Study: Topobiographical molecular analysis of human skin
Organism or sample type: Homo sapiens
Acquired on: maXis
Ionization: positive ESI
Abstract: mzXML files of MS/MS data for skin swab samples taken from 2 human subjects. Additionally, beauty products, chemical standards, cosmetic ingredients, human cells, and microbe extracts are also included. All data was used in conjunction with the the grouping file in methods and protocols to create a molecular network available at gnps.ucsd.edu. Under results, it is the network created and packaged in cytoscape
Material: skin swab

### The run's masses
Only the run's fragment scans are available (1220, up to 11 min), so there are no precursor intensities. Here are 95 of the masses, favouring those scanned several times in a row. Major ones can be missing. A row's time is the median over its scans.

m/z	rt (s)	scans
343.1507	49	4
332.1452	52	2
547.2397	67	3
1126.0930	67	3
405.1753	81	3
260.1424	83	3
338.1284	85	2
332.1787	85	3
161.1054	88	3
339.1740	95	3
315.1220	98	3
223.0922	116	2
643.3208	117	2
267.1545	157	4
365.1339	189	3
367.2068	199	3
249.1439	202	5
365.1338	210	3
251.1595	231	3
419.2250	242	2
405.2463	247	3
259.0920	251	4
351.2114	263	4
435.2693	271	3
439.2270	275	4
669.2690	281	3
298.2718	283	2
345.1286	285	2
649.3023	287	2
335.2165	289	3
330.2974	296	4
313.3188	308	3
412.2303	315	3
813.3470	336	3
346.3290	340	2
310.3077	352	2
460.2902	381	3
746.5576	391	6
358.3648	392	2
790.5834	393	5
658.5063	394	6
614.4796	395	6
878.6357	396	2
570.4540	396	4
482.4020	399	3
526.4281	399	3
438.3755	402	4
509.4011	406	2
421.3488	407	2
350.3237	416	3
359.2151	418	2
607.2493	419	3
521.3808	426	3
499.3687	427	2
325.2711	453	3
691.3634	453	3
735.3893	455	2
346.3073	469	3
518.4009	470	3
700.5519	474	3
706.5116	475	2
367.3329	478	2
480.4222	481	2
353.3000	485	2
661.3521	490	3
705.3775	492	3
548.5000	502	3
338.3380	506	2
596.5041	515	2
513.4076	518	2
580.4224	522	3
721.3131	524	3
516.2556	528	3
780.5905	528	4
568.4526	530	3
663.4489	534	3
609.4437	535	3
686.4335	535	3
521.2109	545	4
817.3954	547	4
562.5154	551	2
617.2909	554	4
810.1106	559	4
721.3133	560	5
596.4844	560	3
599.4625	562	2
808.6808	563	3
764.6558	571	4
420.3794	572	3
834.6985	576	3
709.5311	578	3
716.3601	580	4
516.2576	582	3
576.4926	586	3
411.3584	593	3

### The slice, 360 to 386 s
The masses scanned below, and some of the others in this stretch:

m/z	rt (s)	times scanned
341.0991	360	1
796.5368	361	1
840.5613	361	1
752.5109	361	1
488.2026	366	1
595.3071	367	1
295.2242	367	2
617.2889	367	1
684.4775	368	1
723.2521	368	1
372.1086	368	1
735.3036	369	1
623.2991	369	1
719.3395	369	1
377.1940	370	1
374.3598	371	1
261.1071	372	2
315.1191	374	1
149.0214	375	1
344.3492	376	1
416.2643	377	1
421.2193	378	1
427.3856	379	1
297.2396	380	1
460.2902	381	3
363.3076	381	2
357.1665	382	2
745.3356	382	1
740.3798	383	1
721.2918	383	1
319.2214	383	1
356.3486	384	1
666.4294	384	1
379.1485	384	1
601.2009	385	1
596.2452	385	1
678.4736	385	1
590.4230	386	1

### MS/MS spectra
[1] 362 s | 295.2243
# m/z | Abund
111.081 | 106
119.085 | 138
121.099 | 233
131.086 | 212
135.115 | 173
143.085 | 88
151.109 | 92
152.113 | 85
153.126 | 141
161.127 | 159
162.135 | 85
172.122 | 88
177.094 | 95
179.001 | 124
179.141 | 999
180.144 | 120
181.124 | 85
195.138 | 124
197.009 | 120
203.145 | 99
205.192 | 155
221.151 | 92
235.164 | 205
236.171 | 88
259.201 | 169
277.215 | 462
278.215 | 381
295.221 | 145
A weak lead: FA 18:3;O, C18H30O3, [M+H]+.
Peaks: m/z 111.081 C7H11O+; m/z 119.085 C9H11+; m/z 121.099 C9H13+; m/z 131.086 C10H11+; m/z 135.115 C10H15+; m/z 143.085 C11H11+; m/z 151.109 C10H15O+; m/z 153.126 C10H17O+; m/z 179.141 C12H19O+; m/z 195.138 C12H19O2+; m/z 205.192 C15H25+; m/z 221.151 C14H21O2+; m/z 259.201 C18H27O+; m/z 277.215 C18H29O2+

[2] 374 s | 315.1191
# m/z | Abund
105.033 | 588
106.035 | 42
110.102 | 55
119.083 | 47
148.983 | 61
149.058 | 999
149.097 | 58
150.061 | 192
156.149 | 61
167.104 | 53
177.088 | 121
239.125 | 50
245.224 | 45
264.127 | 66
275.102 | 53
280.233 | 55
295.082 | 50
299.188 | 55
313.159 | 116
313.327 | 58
Tentative composition C18H19O5+. A better scan would help confirm this.
Candidates for C18H18O5 [M+H]+, with the chance of each: Diethylene glycol dibenzoate, O=C(OCCOCCOC(=O)c1ccccc1)c1ccccc1 27%; other 73%
Peaks: m/z 105.033 C7H5O+; m/z 149.058 C9H9O2+; m/z 167.104 C10H15O2+; m/z 177.088 C11H13O2+

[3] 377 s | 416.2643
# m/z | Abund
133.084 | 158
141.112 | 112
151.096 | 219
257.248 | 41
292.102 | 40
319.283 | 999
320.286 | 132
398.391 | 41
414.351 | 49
[M+NH4]+ of C18H38O7S; a weak lead is 2-[2-(2-dodecoxyethoxy)ethoxy]ethyl hydrogen sulfate, CCCCCCCCCCCCOCCOCCOCCOS(=O)(=O)O or something close to it. A better scan would help confirm this.
Peaks: m/z 133.084 C6H13O3+; m/z 151.096 C6H15O4+; m/z 257.248 C16H33O2+; m/z 319.283 C18H39O4+

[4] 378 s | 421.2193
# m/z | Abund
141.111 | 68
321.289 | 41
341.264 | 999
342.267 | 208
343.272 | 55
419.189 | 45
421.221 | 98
Elutes with scan 3, and the two masses fit one molecule, C18H38O7S, as [M+NH4]+ there and [M+Na]+ here. [M+Na]+ of C18H38O7S; a weak lead is 2-[2-(2-dodecoxyethoxy)ethoxy]ethyl hydrogen sulfate, CCCCCCCCCCCCOCCOCCOCCOS(=O)(=O)O or something close to it. Likely class: Organic sulfuric acids and derivatives.
Peaks: m/z 341.264 C18H38NaO4+; m/z 421.221 C18H38NaO7S+ (precursor)

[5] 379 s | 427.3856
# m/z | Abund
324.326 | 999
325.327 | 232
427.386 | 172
Tentative composition C25H51N2O3+. A better scan would help confirm this.
Candidates for C25H50N2O3 [M+H]+, with the chance of each: carboxymethyl-dimethyl-[3-(octadecanoylamino)propyl]azanium, CCCCCCCCCCCCCCCCCC(=O)NCCC[N+](C)(C)CC(=O)[O-] 47%; CC(C)CCCCCCCCCCCCCCC(=O)NCCC[N+](C)(C)CC(=O)[O-] 3%; other 50%
Peaks: m/z 324.326 C21H42NO+; m/z 427.386 C25H51N2O3+ (precursor)

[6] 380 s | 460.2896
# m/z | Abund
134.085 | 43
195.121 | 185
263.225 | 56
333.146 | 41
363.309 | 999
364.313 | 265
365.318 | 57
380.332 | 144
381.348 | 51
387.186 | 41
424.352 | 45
[M+NH4]+ of C20H42O8S; a weak lead is CCCCCCCCCCCCOCCOCCOCCOCCOS(=O)(=O)O or something close to it. A better scan would help confirm this.
Peaks: m/z 363.309 C20H43O5+

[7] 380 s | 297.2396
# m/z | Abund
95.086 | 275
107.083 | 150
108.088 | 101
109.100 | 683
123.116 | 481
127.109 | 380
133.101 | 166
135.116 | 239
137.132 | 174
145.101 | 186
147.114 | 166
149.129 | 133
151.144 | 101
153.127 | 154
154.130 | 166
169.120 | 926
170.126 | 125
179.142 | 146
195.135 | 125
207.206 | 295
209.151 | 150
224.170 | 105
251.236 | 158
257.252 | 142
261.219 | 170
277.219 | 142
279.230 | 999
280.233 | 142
Likely formula C18H32O3 ([M+H]+, ion C18H33O3+).
Peaks: m/z 95.086 C7H11+; m/z 109.100 C8H13+; m/z 123.116 C9H15+; m/z 127.109 C8H15O+; m/z 133.101 C10H13+; m/z 135.116 C10H15+; m/z 137.132 C10H17+; m/z 145.101 C11H13+; m/z 147.114 C11H15+; m/z 153.127 C10H17O+; m/z 169.120 C10H17O2+; m/z 179.142 C12H19O+; m/z 195.135 C12H19O2+; m/z 209.151 C13H21O2+; m/z 251.236 C17H31O+; m/z 261.219 C18H29O+; m/z 279.230 C18H31O2+

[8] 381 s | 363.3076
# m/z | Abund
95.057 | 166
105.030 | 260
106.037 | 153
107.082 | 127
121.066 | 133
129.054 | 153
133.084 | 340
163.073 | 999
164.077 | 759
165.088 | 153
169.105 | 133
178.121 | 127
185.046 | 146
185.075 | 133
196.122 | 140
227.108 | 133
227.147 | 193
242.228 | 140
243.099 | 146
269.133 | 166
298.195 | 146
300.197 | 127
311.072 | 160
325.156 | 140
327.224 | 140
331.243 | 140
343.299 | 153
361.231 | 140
Tentative composition C20H43O5+. A better scan would help confirm this. Some main peaks are unassigned, so the spectrum may be mixed.

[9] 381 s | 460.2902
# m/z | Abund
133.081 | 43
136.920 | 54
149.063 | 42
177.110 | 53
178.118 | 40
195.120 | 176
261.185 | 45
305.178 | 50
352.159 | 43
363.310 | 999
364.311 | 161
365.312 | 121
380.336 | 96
[M+NH4]+ of C20H42O8S; a weak lead is CCCCCCCCCCCCOCCOCCOCCOCCOS(=O)(=O)O or something close to it.
Peaks: m/z 149.063 C6H13O2S+; m/z 177.110 C8H17O4+; m/z 363.310 C20H43O5+

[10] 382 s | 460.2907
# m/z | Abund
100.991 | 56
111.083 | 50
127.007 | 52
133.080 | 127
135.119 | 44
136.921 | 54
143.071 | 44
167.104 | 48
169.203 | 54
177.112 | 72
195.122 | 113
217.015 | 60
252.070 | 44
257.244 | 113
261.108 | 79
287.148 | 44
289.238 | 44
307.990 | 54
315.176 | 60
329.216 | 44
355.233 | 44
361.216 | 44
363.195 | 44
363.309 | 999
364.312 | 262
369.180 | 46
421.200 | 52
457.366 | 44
[M+NH4]+ of C20H42O8S; a weak lead is CCCCCCCCCCCCOCCOCCOCCOCCOS(=O)(=O)O or something close to it. A better scan would help confirm this.
Peaks: m/z 143.071 C7H11O3+; m/z 167.104 C10H15O2+; m/z 177.112 C8H17O4+; m/z 195.122 C8H19O5+; m/z 257.244 C16H33O2+; m/z 289.238 C16H33O4+; m/z 329.216 C18H33O3S+; m/z 355.233 C16H35O8+; m/z 363.309 C20H43O5+

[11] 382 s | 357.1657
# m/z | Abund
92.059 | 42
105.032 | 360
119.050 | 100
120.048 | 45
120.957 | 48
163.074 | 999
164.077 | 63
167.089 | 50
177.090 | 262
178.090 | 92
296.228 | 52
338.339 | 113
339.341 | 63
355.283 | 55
Likely formula C21H24O5 ([M+H]+, ion C21H25O5+). A better scan would help confirm this.
Peaks: m/z 105.032 C7H5O+; m/z 119.050 C8H7O+; m/z 163.074 C10H11O2+; m/z 167.089 C6H15O5+; m/z 177.090 C11H13O2+

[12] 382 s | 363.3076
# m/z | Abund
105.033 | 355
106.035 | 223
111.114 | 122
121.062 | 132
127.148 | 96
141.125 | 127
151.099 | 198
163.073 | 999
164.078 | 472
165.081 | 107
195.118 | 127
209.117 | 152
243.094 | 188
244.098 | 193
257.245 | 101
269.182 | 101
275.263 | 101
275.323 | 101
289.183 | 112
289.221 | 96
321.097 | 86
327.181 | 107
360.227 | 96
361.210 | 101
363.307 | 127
Tentative composition C20H43O5+. A better scan would help confirm this. Some main peaks are unassigned, so the spectrum may be mixed.

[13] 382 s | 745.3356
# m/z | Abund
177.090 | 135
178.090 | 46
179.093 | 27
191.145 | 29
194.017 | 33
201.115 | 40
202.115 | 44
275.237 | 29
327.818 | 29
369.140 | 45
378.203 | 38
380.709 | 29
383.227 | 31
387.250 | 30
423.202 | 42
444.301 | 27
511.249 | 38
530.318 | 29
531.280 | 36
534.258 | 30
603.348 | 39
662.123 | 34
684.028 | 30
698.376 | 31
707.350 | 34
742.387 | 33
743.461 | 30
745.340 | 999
Likely formula C37H54O14 ([M+Na]+, ion C37H54NaO14+). This ion alone may not settle the call.
Peaks: m/z 177.090 C11H13O2+; m/z 275.237 C19H31O+; m/z 383.227 C17H35O9+; m/z 423.202 C22H31O8+; m/z 745.340 C37H54NaO14+ (precursor)

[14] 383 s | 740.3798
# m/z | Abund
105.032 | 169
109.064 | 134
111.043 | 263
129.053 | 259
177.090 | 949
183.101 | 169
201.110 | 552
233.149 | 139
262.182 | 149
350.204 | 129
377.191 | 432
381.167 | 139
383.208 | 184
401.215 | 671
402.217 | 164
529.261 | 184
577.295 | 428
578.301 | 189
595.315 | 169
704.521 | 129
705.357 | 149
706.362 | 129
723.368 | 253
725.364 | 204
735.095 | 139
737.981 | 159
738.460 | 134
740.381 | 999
Appears at about the same time as scan 13, and the two masses fit one molecule, C37H54O14, as [M+Na]+ there and [M+NH4]+ here. The ion is then C37H58NO14+.
Peaks: m/z 105.032 C7H5O+; m/z 109.064 C7H9O+; m/z 111.043 C6H7O2+; m/z 129.053 C6H9O3+; m/z 177.090 C11H13O2+; m/z 183.101 C10H15O3+; m/z 201.110 C10H17O4+; m/z 381.167 C23H25O5+; m/z 401.215 C20H33O8+; m/z 529.261 C26H41O11+; m/z 577.295 C31H45O10+; m/z 740.381 C37H58NO14+ (precursor)

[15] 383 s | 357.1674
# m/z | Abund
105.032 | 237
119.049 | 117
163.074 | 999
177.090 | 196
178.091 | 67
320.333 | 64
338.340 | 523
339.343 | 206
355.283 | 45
Tentative composition C21H25O5+. A better scan would help confirm this.
Peaks: m/z 105.032 C7H5O+; m/z 119.049 C8H7O+; m/z 163.074 C10H11O2+; m/z 177.090 C11H13O2+

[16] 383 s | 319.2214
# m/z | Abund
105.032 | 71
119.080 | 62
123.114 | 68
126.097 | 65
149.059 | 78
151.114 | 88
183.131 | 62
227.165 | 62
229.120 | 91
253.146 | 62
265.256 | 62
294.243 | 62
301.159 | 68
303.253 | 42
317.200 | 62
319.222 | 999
Appears at about the same time as scan 7, and together they fit one molecule, C18H32O3, as [M+H]+ there and [M+Na]+ here. That would make the ion C18H32NaO3+.

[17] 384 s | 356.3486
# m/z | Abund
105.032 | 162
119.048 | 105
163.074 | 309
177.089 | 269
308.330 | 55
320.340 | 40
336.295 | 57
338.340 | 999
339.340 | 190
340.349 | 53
Tentative composition C22H46NO2+. A better scan would help confirm this.

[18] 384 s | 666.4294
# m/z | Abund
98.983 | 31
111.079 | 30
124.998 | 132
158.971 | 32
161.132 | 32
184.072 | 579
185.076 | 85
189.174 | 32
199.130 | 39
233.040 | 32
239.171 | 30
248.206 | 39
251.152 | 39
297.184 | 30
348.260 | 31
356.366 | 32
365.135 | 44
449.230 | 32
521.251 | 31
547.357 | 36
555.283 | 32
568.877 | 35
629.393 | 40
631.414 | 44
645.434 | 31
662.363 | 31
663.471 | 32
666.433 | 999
Tentative composition C33H65NO10P+. A better scan would help confirm this.
Peaks: m/z 98.983 H4O4P+; m/z 111.079 C7H11O+; m/z 124.998 C2H6O4P+; m/z 161.132 C12H17+; m/z 184.072 C5H15NO4P+; m/z 199.130 C11H19O3+; m/z 233.040 C5H14O8P+; m/z 348.260 C18H39NO3P+; m/z 666.433 C33H65NO10P+ (precursor)

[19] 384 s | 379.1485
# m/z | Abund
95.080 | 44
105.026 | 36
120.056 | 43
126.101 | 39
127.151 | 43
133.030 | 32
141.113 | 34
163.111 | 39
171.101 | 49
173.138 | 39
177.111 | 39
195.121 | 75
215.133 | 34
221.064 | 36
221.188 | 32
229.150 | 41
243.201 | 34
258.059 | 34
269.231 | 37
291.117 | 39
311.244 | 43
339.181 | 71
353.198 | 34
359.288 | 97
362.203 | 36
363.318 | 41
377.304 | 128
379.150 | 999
Elutes with scan 11, and the two masses fit one molecule, C21H24O5, as [M+H]+ there and [M+Na]+ here. That would make the ion C21H24NaO5+.

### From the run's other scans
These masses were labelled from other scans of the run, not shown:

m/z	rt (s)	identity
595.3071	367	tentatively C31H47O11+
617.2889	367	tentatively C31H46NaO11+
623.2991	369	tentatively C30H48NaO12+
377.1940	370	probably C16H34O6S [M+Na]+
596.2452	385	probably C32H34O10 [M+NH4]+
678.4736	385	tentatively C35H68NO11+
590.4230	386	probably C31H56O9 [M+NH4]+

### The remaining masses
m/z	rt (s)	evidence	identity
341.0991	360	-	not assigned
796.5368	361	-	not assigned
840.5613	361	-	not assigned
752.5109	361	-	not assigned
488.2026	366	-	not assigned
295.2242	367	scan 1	tentatively FA 18:3;O, C18H30O3 [M+H]+
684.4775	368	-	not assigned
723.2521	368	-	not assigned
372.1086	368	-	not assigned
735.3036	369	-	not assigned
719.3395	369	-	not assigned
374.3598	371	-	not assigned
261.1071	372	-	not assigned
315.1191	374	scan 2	tentatively C18H19O5+
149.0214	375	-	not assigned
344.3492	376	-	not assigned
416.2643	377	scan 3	tentatively 2-[2-(2-dodecoxyethoxy)ethoxy]ethyl hydrogen sulfate or an isomer, C18H38O7S [M+NH4]+, usually a lab contaminant
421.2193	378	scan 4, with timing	probably [M+Na]+ of the molecule that gives 416.2643 (C18H38O7S), usually a lab contaminant
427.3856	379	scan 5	tentatively C25H51N2O3+
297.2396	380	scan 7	probably C18H32O3 [M+H]+
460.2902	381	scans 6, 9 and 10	tentatively CCCCCCCCCCCCOCCOCCOCCOCCOS(=O)(=O)O or an isomer, C20H42O8S [M+NH4]+, usually a lab contaminant
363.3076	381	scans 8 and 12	tentatively C20H43O5+ (the spectrum may be mixed)
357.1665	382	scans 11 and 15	probably C21H24O5 [M+H]+
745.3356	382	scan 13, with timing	probably [M+Na]+ of the molecule that gives 740.3798 (C37H54O14)
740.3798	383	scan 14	probably C37H54O14 [M+NH4]+
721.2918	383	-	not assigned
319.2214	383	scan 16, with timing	probably [M+Na]+ of the molecule that gives 297.2396 (C18H32O3)
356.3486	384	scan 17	tentatively C22H46NO2+
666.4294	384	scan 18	tentatively C33H65NO10P+
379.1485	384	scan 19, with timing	probably [M+Na]+ of the molecule that gives 357.1665 (C21H24O5)
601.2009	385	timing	probably [M+Na]+ of the molecule that gives 596.2452 (C32H34O10)

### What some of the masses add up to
- At 377 s, 2 masses probably come from one molecule, tentatively 2-[2-(2-dodecoxyethoxy)ethoxy]ethyl hydrogen sulfate or an isomer (C18H38O7S), usually a lab contaminant: 416.2643 [M+NH4]+ and 421.2193 [M+Na]+.
- At 380 s, 2 masses probably come from one molecule, C18H32O3: 297.2396 [M+H]+ and 319.2214 [M+Na]+.
- At 382 s, 2 masses probably come from one molecule, C21H24O5: 357.1665 [M+H]+ and 379.1485 [M+Na]+.
- At 383 s, 2 masses probably come from one molecule, C37H54O14: 740.3798 [M+NH4]+ and 745.3356 [M+Na]+.
- At 385 s, 2 masses probably come from one molecule, C32H34O10: 596.2452 [M+NH4]+ and 601.2009 [M+Na]+.